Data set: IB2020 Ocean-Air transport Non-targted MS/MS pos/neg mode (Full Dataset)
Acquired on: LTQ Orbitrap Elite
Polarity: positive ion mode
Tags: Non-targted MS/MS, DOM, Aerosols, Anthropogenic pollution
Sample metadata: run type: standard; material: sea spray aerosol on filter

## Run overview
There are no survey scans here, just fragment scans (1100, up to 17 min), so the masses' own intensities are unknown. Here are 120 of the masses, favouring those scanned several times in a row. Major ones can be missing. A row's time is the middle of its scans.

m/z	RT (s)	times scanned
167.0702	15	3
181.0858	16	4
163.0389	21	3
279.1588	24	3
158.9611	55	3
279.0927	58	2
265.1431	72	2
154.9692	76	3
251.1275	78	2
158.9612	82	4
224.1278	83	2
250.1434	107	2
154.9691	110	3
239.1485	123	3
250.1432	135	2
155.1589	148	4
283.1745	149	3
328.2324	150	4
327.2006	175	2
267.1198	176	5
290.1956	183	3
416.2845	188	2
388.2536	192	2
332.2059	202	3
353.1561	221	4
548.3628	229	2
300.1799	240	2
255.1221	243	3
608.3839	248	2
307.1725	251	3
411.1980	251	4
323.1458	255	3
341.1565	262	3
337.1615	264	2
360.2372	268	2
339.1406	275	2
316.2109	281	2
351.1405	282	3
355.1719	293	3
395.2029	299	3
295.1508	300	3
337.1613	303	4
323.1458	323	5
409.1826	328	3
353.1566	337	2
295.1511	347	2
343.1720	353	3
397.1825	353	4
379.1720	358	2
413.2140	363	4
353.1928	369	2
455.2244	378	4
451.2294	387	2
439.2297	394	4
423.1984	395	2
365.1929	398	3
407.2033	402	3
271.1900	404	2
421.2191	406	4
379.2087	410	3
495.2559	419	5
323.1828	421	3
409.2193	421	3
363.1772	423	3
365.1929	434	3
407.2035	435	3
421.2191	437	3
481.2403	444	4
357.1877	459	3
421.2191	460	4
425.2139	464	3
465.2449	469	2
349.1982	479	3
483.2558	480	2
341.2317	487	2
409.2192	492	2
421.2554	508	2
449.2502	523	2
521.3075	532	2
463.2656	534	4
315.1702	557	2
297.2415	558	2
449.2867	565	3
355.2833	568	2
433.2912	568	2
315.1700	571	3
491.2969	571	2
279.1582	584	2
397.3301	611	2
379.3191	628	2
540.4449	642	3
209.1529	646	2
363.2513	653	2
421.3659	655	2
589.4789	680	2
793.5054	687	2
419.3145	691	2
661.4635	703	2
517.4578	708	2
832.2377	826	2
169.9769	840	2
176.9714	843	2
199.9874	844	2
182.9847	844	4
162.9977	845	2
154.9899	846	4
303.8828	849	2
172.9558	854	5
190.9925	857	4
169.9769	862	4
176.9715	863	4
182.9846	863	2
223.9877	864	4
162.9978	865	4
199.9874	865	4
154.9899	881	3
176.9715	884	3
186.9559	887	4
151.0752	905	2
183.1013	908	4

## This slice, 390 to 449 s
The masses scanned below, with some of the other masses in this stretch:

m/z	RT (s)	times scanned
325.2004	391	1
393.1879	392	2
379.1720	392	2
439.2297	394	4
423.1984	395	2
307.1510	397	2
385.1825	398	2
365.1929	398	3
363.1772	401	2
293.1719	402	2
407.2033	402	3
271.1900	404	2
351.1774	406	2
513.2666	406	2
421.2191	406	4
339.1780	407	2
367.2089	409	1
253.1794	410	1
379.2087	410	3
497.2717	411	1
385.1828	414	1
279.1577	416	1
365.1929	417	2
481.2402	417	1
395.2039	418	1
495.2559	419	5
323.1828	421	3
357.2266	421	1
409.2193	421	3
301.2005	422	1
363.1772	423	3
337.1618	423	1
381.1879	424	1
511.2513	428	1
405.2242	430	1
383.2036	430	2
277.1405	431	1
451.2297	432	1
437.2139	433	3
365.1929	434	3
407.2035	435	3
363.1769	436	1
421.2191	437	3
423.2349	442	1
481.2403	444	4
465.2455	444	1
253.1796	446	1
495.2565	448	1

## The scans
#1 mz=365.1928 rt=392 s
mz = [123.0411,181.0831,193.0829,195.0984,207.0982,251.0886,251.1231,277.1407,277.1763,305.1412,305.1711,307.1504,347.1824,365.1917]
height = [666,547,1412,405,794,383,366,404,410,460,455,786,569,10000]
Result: Tentative composition C20H29O6+. A better scan would help confirm this.

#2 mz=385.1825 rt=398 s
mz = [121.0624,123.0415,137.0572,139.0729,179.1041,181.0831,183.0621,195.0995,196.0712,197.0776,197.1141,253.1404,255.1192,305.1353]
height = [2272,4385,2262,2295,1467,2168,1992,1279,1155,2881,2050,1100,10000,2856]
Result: Tentative composition C17H30NaO8+.
Fragment ions:
  255.1192 C11H20NaO5+
  253.1404 C12H22NaO4+
  197.1141 C9H18NaO3+
  197.0776 C8H14NaO4+
  183.0621 C7H12NaO4+
  181.0831 C8H14NaO3+
  179.1041 C9H16NaO2+
  139.0729 C6H12NaO2+
  137.0572 C6H10NaO2+
  123.0415 C5H8NaO2+
  121.0624 C6H10NaO+

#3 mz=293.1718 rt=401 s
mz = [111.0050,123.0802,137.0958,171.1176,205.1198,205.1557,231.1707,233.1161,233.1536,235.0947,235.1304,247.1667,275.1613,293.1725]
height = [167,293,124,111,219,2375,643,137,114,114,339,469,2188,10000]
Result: Ion C15H26NaO4+, likely [M+Na]+ of C15H26O4; structure open.
Fragment ions:
  293.1725 C15H26NaO4+ precursor
  275.1613 C15H24NaO3+ (loss of H2O)
  247.1667 C14H24NaO2+ (loss of CH2O2)
  235.0947 C11H16NaO4+ (loss of C4H10)
  233.1536 C15H21O2+
  231.1707 C14H24NaO+ (loss of CH2O3)
  205.1557 C12H22NaO+ (loss of C3H4O3)
  205.1198 C11H18NaO2+ (loss of C4H8O2)
  137.0958 C9H13O+
  111.0050 C3H4NaO3+

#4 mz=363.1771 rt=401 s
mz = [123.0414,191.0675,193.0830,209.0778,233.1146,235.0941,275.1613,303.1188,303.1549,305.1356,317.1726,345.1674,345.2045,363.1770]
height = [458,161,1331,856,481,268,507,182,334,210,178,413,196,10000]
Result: Tentative composition C18H28NaO6+.
Fragment ions:
  363.1770 C18H28NaO6+ precursor
  345.1674 C18H26NaO5+ (loss of H2O)
  317.1726 C17H26NaO4+ (loss of CH2O2)
  303.1549 C16H24NaO4+ (loss of C2H4O2)
  303.1188 C15H20NaO5+ (loss of C3H8O)
  209.0778 C9H14NaO4+
  193.0830 C9H14NaO3+
  191.0675 C9H12NaO3+
  123.0414 C5H8NaO2+

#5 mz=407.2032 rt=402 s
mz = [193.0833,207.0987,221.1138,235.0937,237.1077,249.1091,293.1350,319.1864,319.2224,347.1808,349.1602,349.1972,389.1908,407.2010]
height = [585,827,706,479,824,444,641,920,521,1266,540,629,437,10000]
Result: Ion C20H32NaO7+, likely [M+Na]+ of C20H32O7; structure open.
Fragment ions:
  407.2010 C20H32NaO7+ precursor
  389.1908 C20H30NaO6+ (loss of H2O)
  349.1602 C17H26NaO6+ (loss of C3H6O)
  347.1808 C18H28NaO5+ (loss of C2H4O2)
  319.2224 C18H32NaO3+ (loss of C2O4)
  319.1864 C17H28NaO4+ (loss of C3H4O3)
  249.1091 C12H18NaO4+
  237.1077 C11H18NaO4+
  235.0937 C11H16NaO4+
  221.1138 C11H18NaO3+
  207.0987 C10H16NaO3+
  193.0833 C9H14NaO3+

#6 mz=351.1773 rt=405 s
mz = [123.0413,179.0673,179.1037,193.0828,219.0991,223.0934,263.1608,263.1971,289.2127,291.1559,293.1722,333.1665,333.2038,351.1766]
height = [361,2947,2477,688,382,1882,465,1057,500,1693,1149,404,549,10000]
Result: Ion C17H28NaO6+, likely [M+Na]+ of C17H28O6; structure open.
Fragment ions:
  351.1766 C17H28NaO6+ precursor
  333.1665 C17H26NaO5+ (loss of H2O)
  291.1559 C15H24NaO4+ (loss of C2H4O2)
  263.1971 C15H28NaO2+ (loss of C2O4)
  263.1608 C14H24NaO3+ (loss of C3H4O3)
  223.0934 C10H16NaO4+
  219.0991 C11H16NaO3+
  193.0828 C9H14NaO3+
  179.1037 C9H16NaO2+
  179.0673 C8H12NaO3+
  123.0413 C5H8NaO2+

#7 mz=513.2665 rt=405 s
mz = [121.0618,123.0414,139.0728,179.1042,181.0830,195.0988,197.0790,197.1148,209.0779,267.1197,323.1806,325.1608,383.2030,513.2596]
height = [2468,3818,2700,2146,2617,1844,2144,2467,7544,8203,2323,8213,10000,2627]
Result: Ion C24H42NaO10+, likely [M+Na]+ of C24H42O10; structure open.
Fragment ions:
  513.2596 C24H42NaO10+ precursor
  323.1806 C16H28NaO5+
  209.0779 C9H14NaO4+
  197.1148 C9H18NaO3+
  195.0988 C9H16NaO3+
  181.0830 C8H14NaO3+
  179.1042 C9H16NaO2+
  139.0728 C6H12NaO2+
  123.0414 C5H8NaO2+
  121.0618 C6H10NaO+

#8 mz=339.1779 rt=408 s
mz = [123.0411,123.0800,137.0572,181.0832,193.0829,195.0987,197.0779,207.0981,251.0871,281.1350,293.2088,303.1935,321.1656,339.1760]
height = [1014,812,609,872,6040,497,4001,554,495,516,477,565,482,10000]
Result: Tentative composition C16H28NaO6+. This ion alone may not settle the call.
Fragment ions:
  339.1760 C16H28NaO6+ precursor
  321.1656 C16H26NaO5+ (loss of H2O)
  251.0871 C11H16NaO5+ (loss of C5H12O)
  207.0981 C10H16NaO3+
  197.0779 C8H14NaO4+
  195.0987 C9H16NaO3+
  193.0829 C9H14NaO3+
  181.0832 C8H14NaO3+
  137.0572 C6H10NaO2+
  123.0411 C5H8NaO2+

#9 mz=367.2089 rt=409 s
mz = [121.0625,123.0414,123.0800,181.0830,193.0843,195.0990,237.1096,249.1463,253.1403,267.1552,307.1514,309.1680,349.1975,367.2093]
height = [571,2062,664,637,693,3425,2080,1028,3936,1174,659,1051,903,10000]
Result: Tentative composition C18H32NaO6+.
Fragment ions:
  367.2093 C18H32NaO6+ precursor
  349.1975 C18H30NaO5+ (loss of H2O)
  307.1514 C15H24NaO5+ (loss of C3H8O)
  267.1552 C13H24NaO4+
  253.1403 C12H22NaO4+
  237.1096 C11H18NaO4+
  195.0990 C9H16NaO3+
  193.0843 C11H13O3+
  181.0830 C8H14NaO3+
  123.0414 C5H8NaO2+
  121.0625 C6H10NaO+

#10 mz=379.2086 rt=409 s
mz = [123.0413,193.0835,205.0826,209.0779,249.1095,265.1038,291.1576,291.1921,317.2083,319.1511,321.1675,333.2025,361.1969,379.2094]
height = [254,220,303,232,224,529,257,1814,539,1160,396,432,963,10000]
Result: Ion C19H32NaO6+, likely [M+Na]+ of C19H32O6; structure open.
Fragment ions:
  379.2094 C19H32NaO6+ precursor
  361.1969 C19H30NaO5+ (loss of H2O)
  333.2025 C18H30NaO4+ (loss of CH2O2)
  319.1511 C16H24NaO5+ (loss of C3H8O)
  317.2083 C18H30NaO3+ (loss of CH2O3)
  265.1038 C12H18NaO5+
  249.1095 C12H18NaO4+
  209.0779 C9H14NaO4+
  205.0826 C10H14NaO3+
  193.0835 C9H14NaO3+
  123.0413 C5H8NaO2+
Possible structures for C19H32O6 [M+Na]+ (probability):
  CC1CCCC2(C)OC2CCOC(=O)CC(O)C(C)C(=O)C(C)C1O, p=0.14
  CC1CCCC2OC2CCOC(=O)CC(O)C(C)(C)C(=O)C(C)C1O, p=0.09
  Octalactin A, CC(C)C(O)CC1OC1(C)C(=O)C(C)C1CCC(C)C(O)CC(=O)O1, p=0.08
  CCC1OC(=O)CC(O)C(C)C(O)C(C)CC(C)C(=O)C=CC1(C)O (in silico), p=0.03
  something else, p=0.66

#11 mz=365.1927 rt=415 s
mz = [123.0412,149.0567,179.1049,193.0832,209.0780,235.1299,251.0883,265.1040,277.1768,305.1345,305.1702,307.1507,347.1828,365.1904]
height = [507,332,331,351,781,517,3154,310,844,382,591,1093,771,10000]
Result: Ion C18H30NaO6+, likely [M+Na]+ of C18H30O6; structure open.
Fragment ions:
  365.1904 C18H30NaO6+ precursor
  347.1828 C18H28NaO5+ (loss of H2O)
  305.1702 C16H26NaO4+ (loss of C2H4O2)
  305.1345 C15H22NaO5+ (loss of C3H8O)
  265.1040 C12H18NaO5+
  251.0883 C11H16NaO5+
  235.1299 C12H20NaO3+
  209.0780 C9H14NaO4+
  193.0832 C9H14NaO3+
  149.0567 C7H10NaO2+
  123.0412 C5H8NaO2+

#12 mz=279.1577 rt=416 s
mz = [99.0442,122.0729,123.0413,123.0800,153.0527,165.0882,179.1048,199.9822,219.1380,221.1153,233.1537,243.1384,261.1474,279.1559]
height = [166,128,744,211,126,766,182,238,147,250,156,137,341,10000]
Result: Tentative composition C16H23O4+.
Fragment ions:
  279.1559 C16H23O4+ precursor
  261.1474 C16H21O3+ (loss of H2O)
  243.1384 C16H19O2+ (loss of 2 H2O)
  233.1537 C15H21O2+ (loss of CH2O2)
  221.1153 C13H17O3+ (loss of C3H6O)
  219.1380 C14H19O2+ (loss of C2H4O2)
  179.1048 C11H15O2+
  122.0729 C8H10O+•
  99.0442 C5H7O2+

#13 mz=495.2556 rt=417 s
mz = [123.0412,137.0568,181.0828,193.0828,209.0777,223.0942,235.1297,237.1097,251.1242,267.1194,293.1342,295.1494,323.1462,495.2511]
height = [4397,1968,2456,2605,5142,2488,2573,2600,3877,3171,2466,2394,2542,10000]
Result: Formula candidates: C24H40NaO9+ 0.17.

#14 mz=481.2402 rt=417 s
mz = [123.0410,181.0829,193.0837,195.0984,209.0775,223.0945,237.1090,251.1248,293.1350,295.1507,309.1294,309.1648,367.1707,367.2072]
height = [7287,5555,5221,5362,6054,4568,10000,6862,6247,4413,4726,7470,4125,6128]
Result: Ion C23H38NaO9+, likely [M+Na]+ of C23H38O9; structure open. A better scan would help confirm this.
Fragment ions:
  367.1707 C17H28NaO7+
  309.1648 C15H26NaO5+
  309.1294 C14H22NaO6+
  251.1248 C12H20NaO4+
  237.1090 C11H18NaO4+
  209.0775 C9H14NaO4+
  195.0984 C9H16NaO3+
  181.0829 C8H14NaO3+
  123.0410 C5H8NaO2+

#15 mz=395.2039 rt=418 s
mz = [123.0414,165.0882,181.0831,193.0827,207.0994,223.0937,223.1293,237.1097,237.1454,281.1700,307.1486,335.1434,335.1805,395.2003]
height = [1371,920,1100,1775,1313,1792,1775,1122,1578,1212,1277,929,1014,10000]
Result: Tentative composition C19H32NaO7+. This ion alone may not settle the call.
Fragment ions:
  395.2003 C19H32NaO7+ precursor
  335.1805 C17H28NaO5+ (loss of C2H4O2)
  335.1434 C16H24NaO6+ (loss of C3H8O)
  307.1486 C15H24NaO5+ (loss of C4H8O2)
  281.1700 C14H26NaO4+
  237.1454 C12H22NaO3+
  223.1293 C11H20NaO3+
  223.0937 C10H16NaO4+
  193.0827 C9H14NaO3+
  181.0831 C8H14NaO3+
  165.0882 C8H14NaO2+
  123.0414 C5H8NaO2+

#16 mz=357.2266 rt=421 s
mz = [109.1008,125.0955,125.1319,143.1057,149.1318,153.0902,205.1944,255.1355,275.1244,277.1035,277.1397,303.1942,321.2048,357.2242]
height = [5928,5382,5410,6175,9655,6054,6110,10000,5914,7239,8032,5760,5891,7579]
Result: Ion C19H33O6+, likely [M+H]+ of C19H32O6; structure open.
Fragment ions:
  357.2242 C19H33O6+ precursor
  321.2048 C19H29O4+ (loss of 2 H2O)
  303.1942 C19H27O3+ (loss of 3 H2O)
  255.1355 C17H19O2+
  205.1944 C15H25+
  153.0902 C9H13O2+
  149.1318 C11H17+
  143.1057 C8H15O2+
  125.1319 C9H17+
  125.0955 C8H13O+
  109.1008 C8H13+

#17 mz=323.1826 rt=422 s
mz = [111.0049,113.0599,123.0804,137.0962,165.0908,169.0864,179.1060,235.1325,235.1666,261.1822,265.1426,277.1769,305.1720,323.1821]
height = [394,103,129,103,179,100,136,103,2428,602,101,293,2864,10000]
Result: Ion C16H28NaO5+, likely [M+Na]+ of C16H28O5; structure open.
Fragment ions:
  323.1821 C16H28NaO5+ precursor
  305.1720 C16H26NaO4+ (loss of H2O)
  277.1769 C15H26NaO3+ (loss of CH2O2)
  261.1822 C15H26NaO2+ (loss of CH2O3)
  179.1060 C11H15O2+
  165.0908 C10H13O2+
  111.0049 C3H4NaO3+

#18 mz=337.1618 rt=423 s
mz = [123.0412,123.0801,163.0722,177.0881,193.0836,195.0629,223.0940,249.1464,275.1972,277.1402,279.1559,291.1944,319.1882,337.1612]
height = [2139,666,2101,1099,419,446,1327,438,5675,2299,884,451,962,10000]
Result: Tentative composition C18H25O6+. A better scan would help confirm this.

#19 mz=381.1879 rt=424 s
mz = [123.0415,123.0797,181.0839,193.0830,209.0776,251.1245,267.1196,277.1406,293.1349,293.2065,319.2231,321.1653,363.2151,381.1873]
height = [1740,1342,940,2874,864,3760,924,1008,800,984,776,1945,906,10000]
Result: Tentative composition C18H30NaO7+. A better scan would help confirm this.
Fragment ions:
  381.1873 C18H30NaO7+ precursor
  321.1653 C16H26NaO5+ (loss of C2H4O2)
  293.2065 C16H30NaO3+ (loss of C2O4)
  293.1349 C14H22NaO5+ (loss of C4H8O2)
  251.1245 C12H20NaO4+
  209.0776 C9H14NaO4+
  193.0830 C9H14NaO3+
  123.0415 C5H8NaO2+

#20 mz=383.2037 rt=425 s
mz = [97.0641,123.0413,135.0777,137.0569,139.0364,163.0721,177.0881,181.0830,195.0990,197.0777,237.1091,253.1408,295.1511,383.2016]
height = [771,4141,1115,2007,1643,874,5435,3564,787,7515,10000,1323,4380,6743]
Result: Ion C18H32NaO7+, likely [M+Na]+ of C18H32O7; structure open.
Fragment ions:
  383.2016 C18H32NaO7+ precursor
  237.1091 C11H18NaO4+
  197.0777 C8H14NaO4+
  195.0990 C9H16NaO3+
  181.0830 C8H14NaO3+
  177.0881 C9H14NaO2+
  163.0721 C8H12NaO2+
  139.0364 C5H8NaO3+
  137.0569 C6H10NaO2+
  135.0777 C7H12NaO+
  123.0413 C5H8NaO2+
  97.0641 C6H9O+

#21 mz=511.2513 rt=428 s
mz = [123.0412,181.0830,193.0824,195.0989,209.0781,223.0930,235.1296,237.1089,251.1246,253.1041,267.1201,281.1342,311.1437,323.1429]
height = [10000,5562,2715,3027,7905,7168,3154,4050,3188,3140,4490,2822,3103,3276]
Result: Tentative composition C22H35N6O8+. The call may need more than this one scan.
Fragment ions:
  209.0781 C7H9N6O2+
  195.0989 C7H11N6O+
  181.0830 C6H9N6O+
Possible structures for C22H34N6O8 [M+H]+ (probability):
  CC(NC(=O)C1CCCN1C(=O)CNC(=O)C1CC(O)CN1C(=O)C1CCCN1C(=O)CN)C(=O)O, p=0.39
  something else, p=0.61

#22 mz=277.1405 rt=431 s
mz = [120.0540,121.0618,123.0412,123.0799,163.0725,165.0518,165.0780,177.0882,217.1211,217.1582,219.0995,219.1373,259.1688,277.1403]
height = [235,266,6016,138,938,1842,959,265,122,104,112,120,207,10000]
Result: Ion C14H22NaO4+, likely [M+Na]+ of C14H22O4; structure open.
Fragment ions:
  277.1403 C14H22NaO4+ precursor
  177.0882 C9H14NaO2+
  165.0518 C7H10NaO3+
  163.0725 C8H12NaO2+
  123.0412 C5H8NaO2+
  121.0618 C6H10NaO+

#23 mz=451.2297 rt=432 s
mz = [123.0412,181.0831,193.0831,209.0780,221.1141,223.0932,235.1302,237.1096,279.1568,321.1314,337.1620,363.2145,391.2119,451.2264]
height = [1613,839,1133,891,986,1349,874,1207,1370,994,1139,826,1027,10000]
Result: Tentative composition C22H36NaO8+. This ion alone may not settle the call.
Fragment ions:
  451.2264 C22H36NaO8+ precursor
  391.2119 C22H31O6+
  321.1314 C15H22NaO6+
  223.0932 C10H16NaO4+
  221.1141 C11H18NaO3+
  209.0780 C9H14NaO4+
  193.0831 C9H14NaO3+
  181.0831 C8H14NaO3+
  123.0412 C5H8NaO2+

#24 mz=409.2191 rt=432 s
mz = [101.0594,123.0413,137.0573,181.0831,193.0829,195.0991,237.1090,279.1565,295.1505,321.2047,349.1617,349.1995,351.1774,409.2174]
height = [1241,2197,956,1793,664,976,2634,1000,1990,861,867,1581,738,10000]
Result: Ion C20H34NaO7+, likely [M+Na]+ of C20H34O7; structure open.
Fragment ions:
  409.2174 C20H34NaO7+ precursor
  349.1617 C17H26NaO6+ (loss of C3H8O)
  237.1090 C11H18NaO4+
  195.0991 C9H16NaO3+
  193.0829 C9H14NaO3+
  181.0831 C8H14NaO3+
  137.0573 C6H10NaO2+
  123.0413 C5H8NaO2+
  101.0594 C5H9O2+

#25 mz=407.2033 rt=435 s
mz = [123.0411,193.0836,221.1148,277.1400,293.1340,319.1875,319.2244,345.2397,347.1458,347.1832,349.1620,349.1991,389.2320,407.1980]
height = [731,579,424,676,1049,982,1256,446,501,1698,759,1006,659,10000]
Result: Mass differences fit C2H4O2 to 347.1832. Formula candidates: C20H32NaO7+ 0.38.

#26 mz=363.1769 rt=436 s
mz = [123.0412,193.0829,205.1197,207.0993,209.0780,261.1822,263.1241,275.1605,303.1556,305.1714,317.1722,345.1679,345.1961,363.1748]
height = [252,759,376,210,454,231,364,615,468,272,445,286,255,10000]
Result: Tentative composition C18H28NaO6+.
Fragment ions:
  363.1748 C18H28NaO6+ precursor
  345.1679 C18H26NaO5+ (loss of H2O)
  317.1722 C17H26NaO4+ (loss of CH2O2)
  303.1556 C16H24NaO4+ (loss of C2H4O2)
  275.1605 C15H24NaO3+ (loss of C3H4O3)
  263.1241 C13H20NaO4+
  209.0780 C9H14NaO4+
  205.1197 C11H18NaO2+
  193.0829 C9H14NaO3+
  123.0412 C5H8NaO2+

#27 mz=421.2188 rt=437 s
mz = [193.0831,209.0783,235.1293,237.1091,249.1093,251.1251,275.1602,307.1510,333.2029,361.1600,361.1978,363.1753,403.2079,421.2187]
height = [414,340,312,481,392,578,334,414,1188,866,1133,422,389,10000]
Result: Ion C21H34NaO7+, likely [M+Na]+ of C21H34O7; structure open.
Fragment ions:
  421.2187 C21H34NaO7+ precursor
  403.2079 C21H32NaO6+ (loss of H2O)
  363.1753 C18H28NaO6+ (loss of C3H6O)
  361.1978 C19H30NaO5+ (loss of C2H4O2)
  361.1600 C18H26NaO6+ (loss of C3H8O)
  275.1602 C15H24NaO3+
  237.1091 C11H18NaO4+
  235.1293 C12H20NaO3+
  209.0783 C9H14NaO4+
  193.0831 C9H14NaO3+

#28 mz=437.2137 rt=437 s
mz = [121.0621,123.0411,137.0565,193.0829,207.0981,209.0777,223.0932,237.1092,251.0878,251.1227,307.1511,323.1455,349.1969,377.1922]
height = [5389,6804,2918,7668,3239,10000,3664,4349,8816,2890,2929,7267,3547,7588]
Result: Ion C21H34NaO8+, likely [M+Na]+ of C21H34O8; structure open. A better scan would help confirm this.
Fragment ions:
  377.1922 C19H30NaO6+ (loss of C2H4O2)
  251.1227 C12H20NaO4+
  251.0878 C11H16NaO5+
  237.1092 C11H18NaO4+
  223.0932 C10H16NaO4+
  209.0777 C9H14NaO4+
  207.0981 C10H16NaO3+
  193.0829 C9H14NaO3+
  137.0565 C6H10NaO2+
  123.0411 C5H8NaO2+
  121.0621 C6H10NaO+

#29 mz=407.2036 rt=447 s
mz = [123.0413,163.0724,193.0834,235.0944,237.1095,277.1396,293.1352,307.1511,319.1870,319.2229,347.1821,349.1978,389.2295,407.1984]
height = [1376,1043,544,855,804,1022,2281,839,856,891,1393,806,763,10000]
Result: Mass differences fit C2H4O2 to 347.1821. Formula candidates: C20H32NaO7+ 0.28.

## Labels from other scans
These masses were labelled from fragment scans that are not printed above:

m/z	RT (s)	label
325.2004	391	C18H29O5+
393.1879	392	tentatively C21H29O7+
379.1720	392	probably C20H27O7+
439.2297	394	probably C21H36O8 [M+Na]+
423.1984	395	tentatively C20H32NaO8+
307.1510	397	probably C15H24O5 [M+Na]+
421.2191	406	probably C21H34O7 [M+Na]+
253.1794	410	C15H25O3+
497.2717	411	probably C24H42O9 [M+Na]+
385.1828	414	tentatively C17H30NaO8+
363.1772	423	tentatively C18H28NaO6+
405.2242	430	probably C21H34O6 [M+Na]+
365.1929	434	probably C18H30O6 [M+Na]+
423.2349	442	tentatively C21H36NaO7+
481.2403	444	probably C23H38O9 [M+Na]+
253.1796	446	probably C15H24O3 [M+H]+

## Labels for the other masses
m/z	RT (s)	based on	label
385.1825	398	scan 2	tentatively C17H30NaO8+
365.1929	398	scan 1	tentatively C20H29O6+
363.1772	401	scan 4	tentatively C18H28NaO6+
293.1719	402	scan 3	probably C15H26O4 [M+Na]+
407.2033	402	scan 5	probably C20H32O7 [M+Na]+
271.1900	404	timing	probably [M+H]+ of the molecule that gives 293.1719 (C15H26O4)
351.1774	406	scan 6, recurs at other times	probably C17H28O6 [M+Na]+ (perhaps background, or a peak's tail)
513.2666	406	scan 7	probably C24H42O10 [M+Na]+
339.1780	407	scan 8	tentatively C16H28NaO6+
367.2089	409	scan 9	tentatively C18H32NaO6+
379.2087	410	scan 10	probably C19H32O6 [M+Na]+
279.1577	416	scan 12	tentatively C16H23O4+
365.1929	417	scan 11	probably C18H30O6 [M+Na]+
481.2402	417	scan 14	probably C23H38O9 [M+Na]+
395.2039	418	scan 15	tentatively C19H32NaO7+
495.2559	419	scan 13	unlabelled
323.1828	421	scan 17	probably C16H28O5 [M+Na]+
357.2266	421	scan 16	probably C19H32O6 [M+H]+
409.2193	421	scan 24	probably C20H34O7 [M+Na]+
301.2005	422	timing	probably [M+H]+ of the molecule that gives 323.1828 (C16H28O5)
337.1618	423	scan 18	tentatively C18H25O6+
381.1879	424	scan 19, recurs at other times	tentatively C18H30NaO7+ (perhaps background, or a peak's tail)
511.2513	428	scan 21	tentatively C22H35N6O8+
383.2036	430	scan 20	probably C18H32O7 [M+Na]+
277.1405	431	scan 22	probably C14H22O4 [M+Na]+
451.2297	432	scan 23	tentatively C22H36NaO8+
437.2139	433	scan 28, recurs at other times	probably C21H34O8 [M+Na]+ (perhaps background, or a peak's tail)
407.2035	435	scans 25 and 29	unlabelled
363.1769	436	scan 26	tentatively C18H28NaO6+
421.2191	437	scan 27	probably C21H34O7 [M+Na]+
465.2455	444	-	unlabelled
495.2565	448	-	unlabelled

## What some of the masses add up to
- At 402 s, 2 masses probably come from one molecule, C15H26O4: 293.1719 [M+Na]+ and 271.1900 [M+H]+.
- At 421 s, 2 masses probably come from one molecule, C16H28O5: 323.1828 [M+Na]+ and 301.2005 [M+H]+.